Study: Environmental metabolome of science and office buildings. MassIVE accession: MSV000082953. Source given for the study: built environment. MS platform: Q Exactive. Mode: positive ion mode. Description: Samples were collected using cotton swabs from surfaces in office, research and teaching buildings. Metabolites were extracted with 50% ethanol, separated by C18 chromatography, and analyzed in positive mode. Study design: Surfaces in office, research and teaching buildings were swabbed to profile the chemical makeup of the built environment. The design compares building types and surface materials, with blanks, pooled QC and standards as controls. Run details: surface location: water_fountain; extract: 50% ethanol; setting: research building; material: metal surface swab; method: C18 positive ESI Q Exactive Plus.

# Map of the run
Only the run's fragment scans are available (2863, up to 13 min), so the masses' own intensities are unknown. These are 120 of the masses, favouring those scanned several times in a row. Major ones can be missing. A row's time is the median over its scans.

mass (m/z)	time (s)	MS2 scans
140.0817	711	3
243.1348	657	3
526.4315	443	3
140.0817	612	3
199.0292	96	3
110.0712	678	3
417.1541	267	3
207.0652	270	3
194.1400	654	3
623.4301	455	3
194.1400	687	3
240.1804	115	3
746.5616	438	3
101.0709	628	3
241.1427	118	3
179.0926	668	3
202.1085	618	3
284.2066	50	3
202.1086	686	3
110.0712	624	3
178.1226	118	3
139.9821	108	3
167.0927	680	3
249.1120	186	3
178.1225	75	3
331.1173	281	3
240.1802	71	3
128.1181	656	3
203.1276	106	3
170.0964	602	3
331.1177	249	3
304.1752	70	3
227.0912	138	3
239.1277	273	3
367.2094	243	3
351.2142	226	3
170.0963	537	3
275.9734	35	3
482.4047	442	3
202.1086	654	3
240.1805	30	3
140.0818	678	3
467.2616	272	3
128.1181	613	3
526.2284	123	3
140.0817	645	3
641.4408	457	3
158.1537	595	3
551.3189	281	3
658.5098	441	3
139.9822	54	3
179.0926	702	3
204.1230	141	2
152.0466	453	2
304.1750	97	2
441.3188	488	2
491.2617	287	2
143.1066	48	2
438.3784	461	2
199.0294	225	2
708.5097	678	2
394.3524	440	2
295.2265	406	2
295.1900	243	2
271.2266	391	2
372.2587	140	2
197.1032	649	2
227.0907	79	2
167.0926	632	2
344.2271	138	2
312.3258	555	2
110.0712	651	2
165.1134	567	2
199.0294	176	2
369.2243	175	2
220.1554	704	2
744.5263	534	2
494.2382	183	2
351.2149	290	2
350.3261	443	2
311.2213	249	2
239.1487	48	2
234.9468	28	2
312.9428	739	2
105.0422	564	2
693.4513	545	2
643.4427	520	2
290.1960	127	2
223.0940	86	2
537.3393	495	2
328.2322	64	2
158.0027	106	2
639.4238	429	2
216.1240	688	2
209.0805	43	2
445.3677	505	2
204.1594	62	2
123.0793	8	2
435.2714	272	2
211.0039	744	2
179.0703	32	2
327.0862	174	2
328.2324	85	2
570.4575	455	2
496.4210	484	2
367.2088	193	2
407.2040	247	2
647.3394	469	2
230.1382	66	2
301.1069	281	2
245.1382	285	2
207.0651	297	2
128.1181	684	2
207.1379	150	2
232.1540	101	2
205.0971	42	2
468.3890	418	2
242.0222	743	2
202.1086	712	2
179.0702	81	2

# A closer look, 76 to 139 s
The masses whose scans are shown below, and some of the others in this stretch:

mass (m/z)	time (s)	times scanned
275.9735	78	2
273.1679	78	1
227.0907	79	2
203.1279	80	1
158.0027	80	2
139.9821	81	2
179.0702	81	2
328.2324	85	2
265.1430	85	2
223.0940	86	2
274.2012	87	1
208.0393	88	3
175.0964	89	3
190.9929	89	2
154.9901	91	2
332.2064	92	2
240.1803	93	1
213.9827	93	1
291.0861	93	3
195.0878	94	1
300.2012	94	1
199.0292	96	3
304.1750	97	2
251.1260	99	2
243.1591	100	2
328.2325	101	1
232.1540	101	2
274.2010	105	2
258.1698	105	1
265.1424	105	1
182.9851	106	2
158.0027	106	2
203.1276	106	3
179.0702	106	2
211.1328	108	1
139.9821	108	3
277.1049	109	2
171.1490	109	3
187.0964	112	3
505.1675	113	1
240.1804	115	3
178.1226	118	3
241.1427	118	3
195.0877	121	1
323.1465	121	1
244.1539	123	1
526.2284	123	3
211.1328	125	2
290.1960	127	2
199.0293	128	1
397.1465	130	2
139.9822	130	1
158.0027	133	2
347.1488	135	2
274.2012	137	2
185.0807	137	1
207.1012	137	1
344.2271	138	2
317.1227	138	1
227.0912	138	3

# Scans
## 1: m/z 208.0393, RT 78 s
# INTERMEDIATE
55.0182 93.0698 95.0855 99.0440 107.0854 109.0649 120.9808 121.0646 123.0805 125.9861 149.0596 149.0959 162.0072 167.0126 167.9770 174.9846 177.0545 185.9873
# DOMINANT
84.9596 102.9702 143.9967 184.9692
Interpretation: Fragments with one fitting formula: 55.0182 C3H3O+.

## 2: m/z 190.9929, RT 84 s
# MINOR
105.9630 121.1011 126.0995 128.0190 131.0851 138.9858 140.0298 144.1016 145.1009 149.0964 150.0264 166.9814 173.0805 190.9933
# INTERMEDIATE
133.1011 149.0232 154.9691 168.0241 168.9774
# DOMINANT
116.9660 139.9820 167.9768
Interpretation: Likely inorganic or metal-containing ion. (p = 0.80)

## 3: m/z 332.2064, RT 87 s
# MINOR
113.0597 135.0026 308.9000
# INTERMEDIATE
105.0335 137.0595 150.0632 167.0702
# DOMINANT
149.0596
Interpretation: Ion C16H30NO6+, likely [M+NH4]+ of C16H26O6; structure open. This scan alone may not settle the call. (p = 0.72).
Annotated peaks:
105.0335 = C7H5O+
137.0595 = C8H9O2+
149.0596 = C9H9O2+
167.0702 = C9H11O3+

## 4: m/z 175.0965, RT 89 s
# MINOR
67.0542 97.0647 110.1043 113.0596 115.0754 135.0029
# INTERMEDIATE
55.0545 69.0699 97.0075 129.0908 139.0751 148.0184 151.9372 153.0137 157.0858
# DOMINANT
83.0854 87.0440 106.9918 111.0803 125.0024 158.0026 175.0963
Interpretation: Ion C8H15O4+, likely [M+H]+ of C8H14O4; structure open. Some main peaks are unassigned, so the spectrum may be mixed.

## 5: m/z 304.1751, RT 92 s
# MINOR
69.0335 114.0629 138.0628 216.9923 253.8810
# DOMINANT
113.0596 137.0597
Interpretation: [M+NH4]+ of C14H22O6, probably C=C(C)C(=O)OCCOCCOCCOC(=O)C(=C)C. (p = 0.76). Class: Carboxylic acids and derivatives.
Annotated peaks:
113.0596 = C6H9O2+
137.0597 = C8H9O2+
Ranked candidates for C14H22O6 [M+NH4]+:
C=C(C)C(=O)OCCOCCOCCOC(=O)C(=C)C (0.76)
something else (0.24)

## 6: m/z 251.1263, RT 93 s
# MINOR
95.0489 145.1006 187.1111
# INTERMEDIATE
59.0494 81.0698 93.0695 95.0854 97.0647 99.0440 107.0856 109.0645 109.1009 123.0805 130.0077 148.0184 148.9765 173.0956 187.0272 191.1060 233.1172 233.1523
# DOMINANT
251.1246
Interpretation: Tentative composition C12H20NaO4+. This scan alone may not settle the call. (p = 0.55).
Annotated peaks:
59.0494 = C3H7O+
81.0698 = C6H9+
93.0695 = C7H9+
95.0489 = C6H7O+
95.0854 = C7H11+
97.0647 = C6H9O+
99.0440 = C5H7O2+
107.0856 = C8H11+
109.0645 = C7H9O+
109.1009 = C8H13+
123.0805 = C8H11O+
145.1006 = C11H13+
173.0956 = C12H13O+
191.1060 = C12H15O2+
251.1246 = precursor

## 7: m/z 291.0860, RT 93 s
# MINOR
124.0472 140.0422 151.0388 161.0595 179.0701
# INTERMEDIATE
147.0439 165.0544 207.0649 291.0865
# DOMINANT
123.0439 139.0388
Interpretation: C15H14O6, seen as [M+H]+. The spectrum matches epicatechin, C1c2c(O)cc(O)cc2OC(c2ccc(O)c(O)c2)C1O (MSI level 2). Alternative with the same formula: 3`,4,4`,5,7-Pentahydroxyflavan (Oc1cc(O)c2c(c1)OC(c1ccc(O)c(O)c1)CC2O).
Annotated peaks:
123.0439 = C7H7O2+
139.0388 = C7H7O3+
147.0439 = C9H7O2+
151.0388 = C8H7O3+
161.0595 = C10H9O2+
165.0544 = C9H9O3+
179.0701 = C10H11O3+
207.0649 = C11H11O4+
291.0865 = precursor

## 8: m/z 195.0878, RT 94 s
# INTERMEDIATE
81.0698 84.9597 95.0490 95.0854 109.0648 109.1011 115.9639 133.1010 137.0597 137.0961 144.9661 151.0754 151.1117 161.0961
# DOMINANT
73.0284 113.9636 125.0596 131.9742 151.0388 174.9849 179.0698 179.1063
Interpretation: Fragments with one fitting formula: 151.0754 C9H11O2+, 137.0961 C9H13O+, 125.0596 C7H9O2+, 73.0284 C3H5O2+.

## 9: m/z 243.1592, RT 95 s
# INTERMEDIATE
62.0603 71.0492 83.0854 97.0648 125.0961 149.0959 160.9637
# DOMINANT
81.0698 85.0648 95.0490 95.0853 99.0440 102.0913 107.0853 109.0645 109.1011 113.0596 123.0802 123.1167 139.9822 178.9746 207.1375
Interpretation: Ion C13H23O4+, likely [M+H]+ of C13H22O4; structure open. (p = 0.76).
Annotated peaks:
71.0492 = C4H7O+
81.0698 = C6H9+
83.0854 = C6H11+
85.0648 = C5H9O+
95.0490 = C6H7O+
95.0853 = C7H11+
97.0648 = C6H9O+
99.0440 = C5H7O2+
107.0853 = C8H11+
109.0645 = C7H9O+
109.1011 = C8H13+
113.0596 = C6H9O2+
123.0802 = C8H11O+
123.1167 = C9H15+
149.0959 = C10H13O+
207.1375 = C13H19O2+

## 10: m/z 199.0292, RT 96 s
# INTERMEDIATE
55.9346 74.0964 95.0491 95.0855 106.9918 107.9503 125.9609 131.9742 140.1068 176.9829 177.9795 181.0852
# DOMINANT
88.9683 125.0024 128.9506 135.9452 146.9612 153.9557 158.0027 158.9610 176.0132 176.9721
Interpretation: Not annotated.

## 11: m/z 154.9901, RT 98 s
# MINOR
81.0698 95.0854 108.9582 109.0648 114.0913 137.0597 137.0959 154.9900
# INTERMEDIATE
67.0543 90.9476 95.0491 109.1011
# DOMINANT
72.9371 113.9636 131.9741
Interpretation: Likely inorganic or metal-containing ion. (p = 0.80)

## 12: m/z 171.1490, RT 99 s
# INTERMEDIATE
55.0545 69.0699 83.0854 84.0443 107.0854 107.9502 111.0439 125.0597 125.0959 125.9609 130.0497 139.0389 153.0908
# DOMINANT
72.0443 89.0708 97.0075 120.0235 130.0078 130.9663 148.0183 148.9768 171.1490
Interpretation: Tentative composition C9H19N2O+. This scan alone may not settle the call. Some main peaks are unassigned, so the spectrum may be mixed.

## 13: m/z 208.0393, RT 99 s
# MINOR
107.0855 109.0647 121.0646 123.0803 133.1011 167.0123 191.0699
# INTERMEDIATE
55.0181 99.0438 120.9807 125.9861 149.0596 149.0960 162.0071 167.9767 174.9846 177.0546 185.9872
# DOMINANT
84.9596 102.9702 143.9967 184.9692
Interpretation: Fragments with one fitting formula: 55.0181 C3H3O+.

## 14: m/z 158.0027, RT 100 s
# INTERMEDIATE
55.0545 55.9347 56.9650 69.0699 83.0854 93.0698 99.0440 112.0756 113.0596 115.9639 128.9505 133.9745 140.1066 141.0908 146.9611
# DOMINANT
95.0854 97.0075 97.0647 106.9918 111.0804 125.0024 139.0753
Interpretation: Not annotated.

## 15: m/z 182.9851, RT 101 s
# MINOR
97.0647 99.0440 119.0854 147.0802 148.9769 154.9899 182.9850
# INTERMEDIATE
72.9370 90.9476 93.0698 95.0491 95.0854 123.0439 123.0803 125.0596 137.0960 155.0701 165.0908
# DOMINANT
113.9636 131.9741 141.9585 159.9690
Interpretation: Probably not a sample metabolite as such: iron adduct ion, FeC5H7N2O2+. This scan alone may not settle the call. (p = 0.92)

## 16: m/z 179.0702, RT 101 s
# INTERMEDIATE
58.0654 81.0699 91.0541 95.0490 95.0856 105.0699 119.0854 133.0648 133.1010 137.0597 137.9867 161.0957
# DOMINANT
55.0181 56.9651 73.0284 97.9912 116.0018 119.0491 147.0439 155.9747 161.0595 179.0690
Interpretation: Ion C10H11O3+, likely [M+H]+ of C10H10O3; structure open. (p = 0.96).
Annotated peaks:
55.0181 = C3H3O+
73.0284 = C3H5O2+
81.0699 = C6H9+
91.0541 = C7H7+
95.0490 = C6H7O+
95.0856 = C7H11+
105.0699 = C8H9+
119.0491 = C8H7O+
133.0648 = C9H9O+
137.0597 = C8H9O2+
147.0439 = C9H7O2+
161.0595 = C10H9O2+
179.0690 = precursor
Ranked candidates for C10H10O3 [M+H]+:
Coniferyl aldehyde, COc1cc(C=CC=O)ccc1O (0.16)
3-(3-hydroxy-4-methoxyphenyl)prop-2-enal, COc1ccc(C=CC=O)cc1O (0.05)
Methyl 4-hydroxycinnamate, COC(=O)C=Cc1ccc(O)cc1 (0.05)
something else (0.74)

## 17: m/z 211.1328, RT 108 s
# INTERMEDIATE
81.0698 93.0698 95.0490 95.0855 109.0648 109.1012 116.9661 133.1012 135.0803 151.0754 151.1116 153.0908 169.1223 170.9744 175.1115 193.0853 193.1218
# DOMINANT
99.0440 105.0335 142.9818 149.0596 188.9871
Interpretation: Ion C12H19O3+, likely [M+H]+ of C12H18O3; structure open. (p = 0.92).
Annotated peaks:
81.0698 = C6H9+
93.0698 = C7H9+
95.0490 = C6H7O+
95.0855 = C7H11+
99.0440 = C5H7O2+
105.0335 = C7H5O+
109.0648 = C7H9O+
109.1012 = C8H13+
133.1012 = C10H13+
135.0803 = C9H11O+
149.0596 = C9H9O2+
151.0754 = C9H11O2+
151.1116 = C10H15O+
153.0908 = C9H13O2+
169.1223 = C10H17O2+
175.1115 = C12H15O+
193.1218 = C12H17O2+

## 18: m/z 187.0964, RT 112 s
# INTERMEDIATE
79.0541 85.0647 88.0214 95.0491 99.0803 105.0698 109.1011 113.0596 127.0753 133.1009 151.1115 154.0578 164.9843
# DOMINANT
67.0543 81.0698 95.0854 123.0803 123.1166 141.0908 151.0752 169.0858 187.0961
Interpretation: Composition C9H15O4+; not identified further. (p = 1.00).
Annotated peaks:
67.0543 = C5H7+
79.0541 = C6H7+
81.0698 = C6H9+
85.0647 = C5H9O+
95.0491 = C6H7O+
95.0854 = C7H11+
99.0803 = C6H11O+
105.0698 = C8H9+
109.1011 = C8H13+
113.0596 = C6H9O2+
123.0803 = C8H11O+
127.0753 = C7H11O2+
141.0908 = C8H13O2+
151.0752 = C9H11O2+
169.0858 = C9H13O3+
187.0961 = precursor

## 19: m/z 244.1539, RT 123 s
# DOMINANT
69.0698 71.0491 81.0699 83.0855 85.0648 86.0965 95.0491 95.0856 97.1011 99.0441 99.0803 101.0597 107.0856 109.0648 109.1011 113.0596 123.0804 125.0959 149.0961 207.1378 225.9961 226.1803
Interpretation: Composition C12H22NO4+; not identified further. (p = 0.96).
Annotated peaks:
69.0698 = C5H9+
71.0491 = C4H7O+
81.0699 = C6H9+
83.0855 = C6H11+
85.0648 = C5H9O+
95.0491 = C6H7O+
95.0856 = C7H11+
97.1011 = C7H13+
99.0441 = C5H7O2+
99.0803 = C6H11O+
101.0597 = C5H9O2+
107.0856 = C8H11+
109.0648 = C7H9O+
109.1011 = C8H13+
113.0596 = C6H9O2+
123.0804 = C8H11O+
149.0961 = C10H13O+

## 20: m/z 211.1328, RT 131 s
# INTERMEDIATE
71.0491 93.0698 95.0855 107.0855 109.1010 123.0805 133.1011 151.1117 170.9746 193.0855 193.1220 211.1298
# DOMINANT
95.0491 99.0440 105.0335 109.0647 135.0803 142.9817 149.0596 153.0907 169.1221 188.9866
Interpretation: Ion C12H19O3+, likely [M+H]+ of C12H18O3; structure open. (p = 0.93).
Annotated peaks:
71.0491 = C4H7O+
93.0698 = C7H9+
95.0491 = C6H7O+
95.0855 = C7H11+
99.0440 = C5H7O2+
105.0335 = C7H5O+
107.0855 = C8H11+
109.0647 = C7H9O+
109.1010 = C8H13+
123.0805 = C8H11O+
133.1011 = C10H13+
135.0803 = C9H11O+
149.0596 = C9H9O2+
151.1117 = C10H15O+
153.0907 = C9H13O2+
169.1221 = C10H17O2+
193.1220 = C12H17O2+

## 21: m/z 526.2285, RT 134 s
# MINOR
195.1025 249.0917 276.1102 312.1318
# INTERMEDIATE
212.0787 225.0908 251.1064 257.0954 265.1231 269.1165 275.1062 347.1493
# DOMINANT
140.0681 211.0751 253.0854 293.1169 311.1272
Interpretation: Ion C25H36NO11+, likely [M+NH4]+ of C25H32O11; structure open. (p = 0.98).
Annotated peaks:
211.0751 = C14H11O2+
225.0908 = C15H13O2+
251.1064 = C17H15O2+
253.0854 = C16H13O3+
257.0954 = C19H13O+
265.1231 = C18H17O2+
269.1165 = C17H17O3+
275.1062 = C19H15O2+
347.1493 = C19H23O6+

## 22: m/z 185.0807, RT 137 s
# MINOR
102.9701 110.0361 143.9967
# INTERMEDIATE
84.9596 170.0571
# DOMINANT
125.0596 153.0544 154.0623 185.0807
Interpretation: Level 2: 3,4,5-Trimethoxyphenol | C9H12O4 | [M+H]+ | COc1cc(O)cc(OC)c1OC.
Annotated peaks:
125.0596 = C7H9O2+
153.0544 = C8H9O3+
154.0623 = C8H10O3+•
185.0807 = precursor

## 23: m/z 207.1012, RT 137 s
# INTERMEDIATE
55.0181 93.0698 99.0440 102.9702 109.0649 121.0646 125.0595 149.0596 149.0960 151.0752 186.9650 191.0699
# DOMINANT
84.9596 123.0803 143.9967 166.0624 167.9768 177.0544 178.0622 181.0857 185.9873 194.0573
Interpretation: Ion C12H15O3+, likely [M+H]+ of C12H14O3; structure open. (p = 0.74).
Annotated peaks:
55.0181 = C3H3O+
93.0698 = C7H9+
99.0440 = C5H7O2+
109.0649 = C7H9O+
121.0646 = C8H9O+
123.0803 = C8H11O+
125.0595 = C7H9O2+
149.0596 = C9H9O2+
149.0960 = C10H13O+
151.0752 = C9H11O2+
166.0624 = C9H10O3+•
177.0544 = C10H9O3+
178.0622 = C10H10O3+•
181.0857 = C10H13O3+
191.0699 = C11H11O3+

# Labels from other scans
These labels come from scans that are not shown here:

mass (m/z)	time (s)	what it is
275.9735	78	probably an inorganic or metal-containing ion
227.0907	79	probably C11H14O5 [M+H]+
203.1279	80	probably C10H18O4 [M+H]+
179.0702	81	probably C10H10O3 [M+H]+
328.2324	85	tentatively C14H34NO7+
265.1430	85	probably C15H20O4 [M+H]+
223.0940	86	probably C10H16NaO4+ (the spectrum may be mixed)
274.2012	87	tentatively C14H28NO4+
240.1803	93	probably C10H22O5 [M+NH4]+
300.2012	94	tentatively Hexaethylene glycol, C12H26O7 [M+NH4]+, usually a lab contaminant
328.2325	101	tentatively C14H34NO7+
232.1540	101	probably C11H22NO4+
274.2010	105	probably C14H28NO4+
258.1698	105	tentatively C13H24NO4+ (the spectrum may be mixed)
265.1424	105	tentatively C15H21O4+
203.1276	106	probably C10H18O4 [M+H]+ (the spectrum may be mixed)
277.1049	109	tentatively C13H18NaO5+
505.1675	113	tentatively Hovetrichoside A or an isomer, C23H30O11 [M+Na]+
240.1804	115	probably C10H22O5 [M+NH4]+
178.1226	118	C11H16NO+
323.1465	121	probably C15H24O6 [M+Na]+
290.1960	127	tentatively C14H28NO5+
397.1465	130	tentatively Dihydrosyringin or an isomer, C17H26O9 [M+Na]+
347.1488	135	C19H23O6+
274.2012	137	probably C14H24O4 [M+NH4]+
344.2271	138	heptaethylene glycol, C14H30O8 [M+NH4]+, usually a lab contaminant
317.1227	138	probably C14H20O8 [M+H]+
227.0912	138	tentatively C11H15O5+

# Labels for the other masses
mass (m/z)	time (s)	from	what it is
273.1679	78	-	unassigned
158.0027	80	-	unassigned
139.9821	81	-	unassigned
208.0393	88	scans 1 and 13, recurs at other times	unassigned (perhaps background, or a peak's tail)
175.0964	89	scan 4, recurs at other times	probably C8H14O4 [M+H]+ (the spectrum may be mixed) (perhaps background, or a peak's tail)
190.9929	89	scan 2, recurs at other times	probably an inorganic or metal-containing ion (perhaps background, or a peak's tail)
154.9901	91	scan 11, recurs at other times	probably an inorganic or metal-containing ion (perhaps background, or a peak's tail)
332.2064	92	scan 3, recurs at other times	probably C16H26O6 [M+NH4]+ (perhaps background, or a peak's tail)
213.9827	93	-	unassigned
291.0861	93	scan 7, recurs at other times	putatively epicatechin or an isomer, C15H14O6 [M+H]+ (perhaps background, or a peak's tail)
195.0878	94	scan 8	unassigned
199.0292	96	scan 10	unassigned
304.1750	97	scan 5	likely C=C(C)C(=O)OCCOCCOCCOC(=O)C(=C)C, C14H22O6 [M+NH4]+, usually a lab contaminant
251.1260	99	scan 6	tentatively C12H20NaO4+
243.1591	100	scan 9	probably C13H22O4 [M+H]+
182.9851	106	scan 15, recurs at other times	probably an iron adduct ion (perhaps background, or a peak's tail)
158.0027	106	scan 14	unassigned
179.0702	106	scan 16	probably C10H10O3 [M+H]+
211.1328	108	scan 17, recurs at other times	probably C12H18O3 [M+H]+ (perhaps background, or a peak's tail)
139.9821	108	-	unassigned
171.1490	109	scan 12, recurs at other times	tentatively C9H19N2O+ (the spectrum may be mixed) (perhaps background, or a peak's tail)
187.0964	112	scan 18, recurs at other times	C9H15O4+ (perhaps background, or a peak's tail)
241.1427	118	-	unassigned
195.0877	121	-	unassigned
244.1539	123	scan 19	C12H22NO4+
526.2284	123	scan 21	probably C25H32O11 [M+NH4]+
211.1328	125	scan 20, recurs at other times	probably C12H18O3 [M+H]+ (perhaps background, or a peak's tail)
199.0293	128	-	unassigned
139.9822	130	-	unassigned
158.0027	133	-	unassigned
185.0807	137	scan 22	putatively 3,4,5-Trimethoxyphenol, C9H12O4 [M+H]+
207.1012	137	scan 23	probably C12H14O3 [M+H]+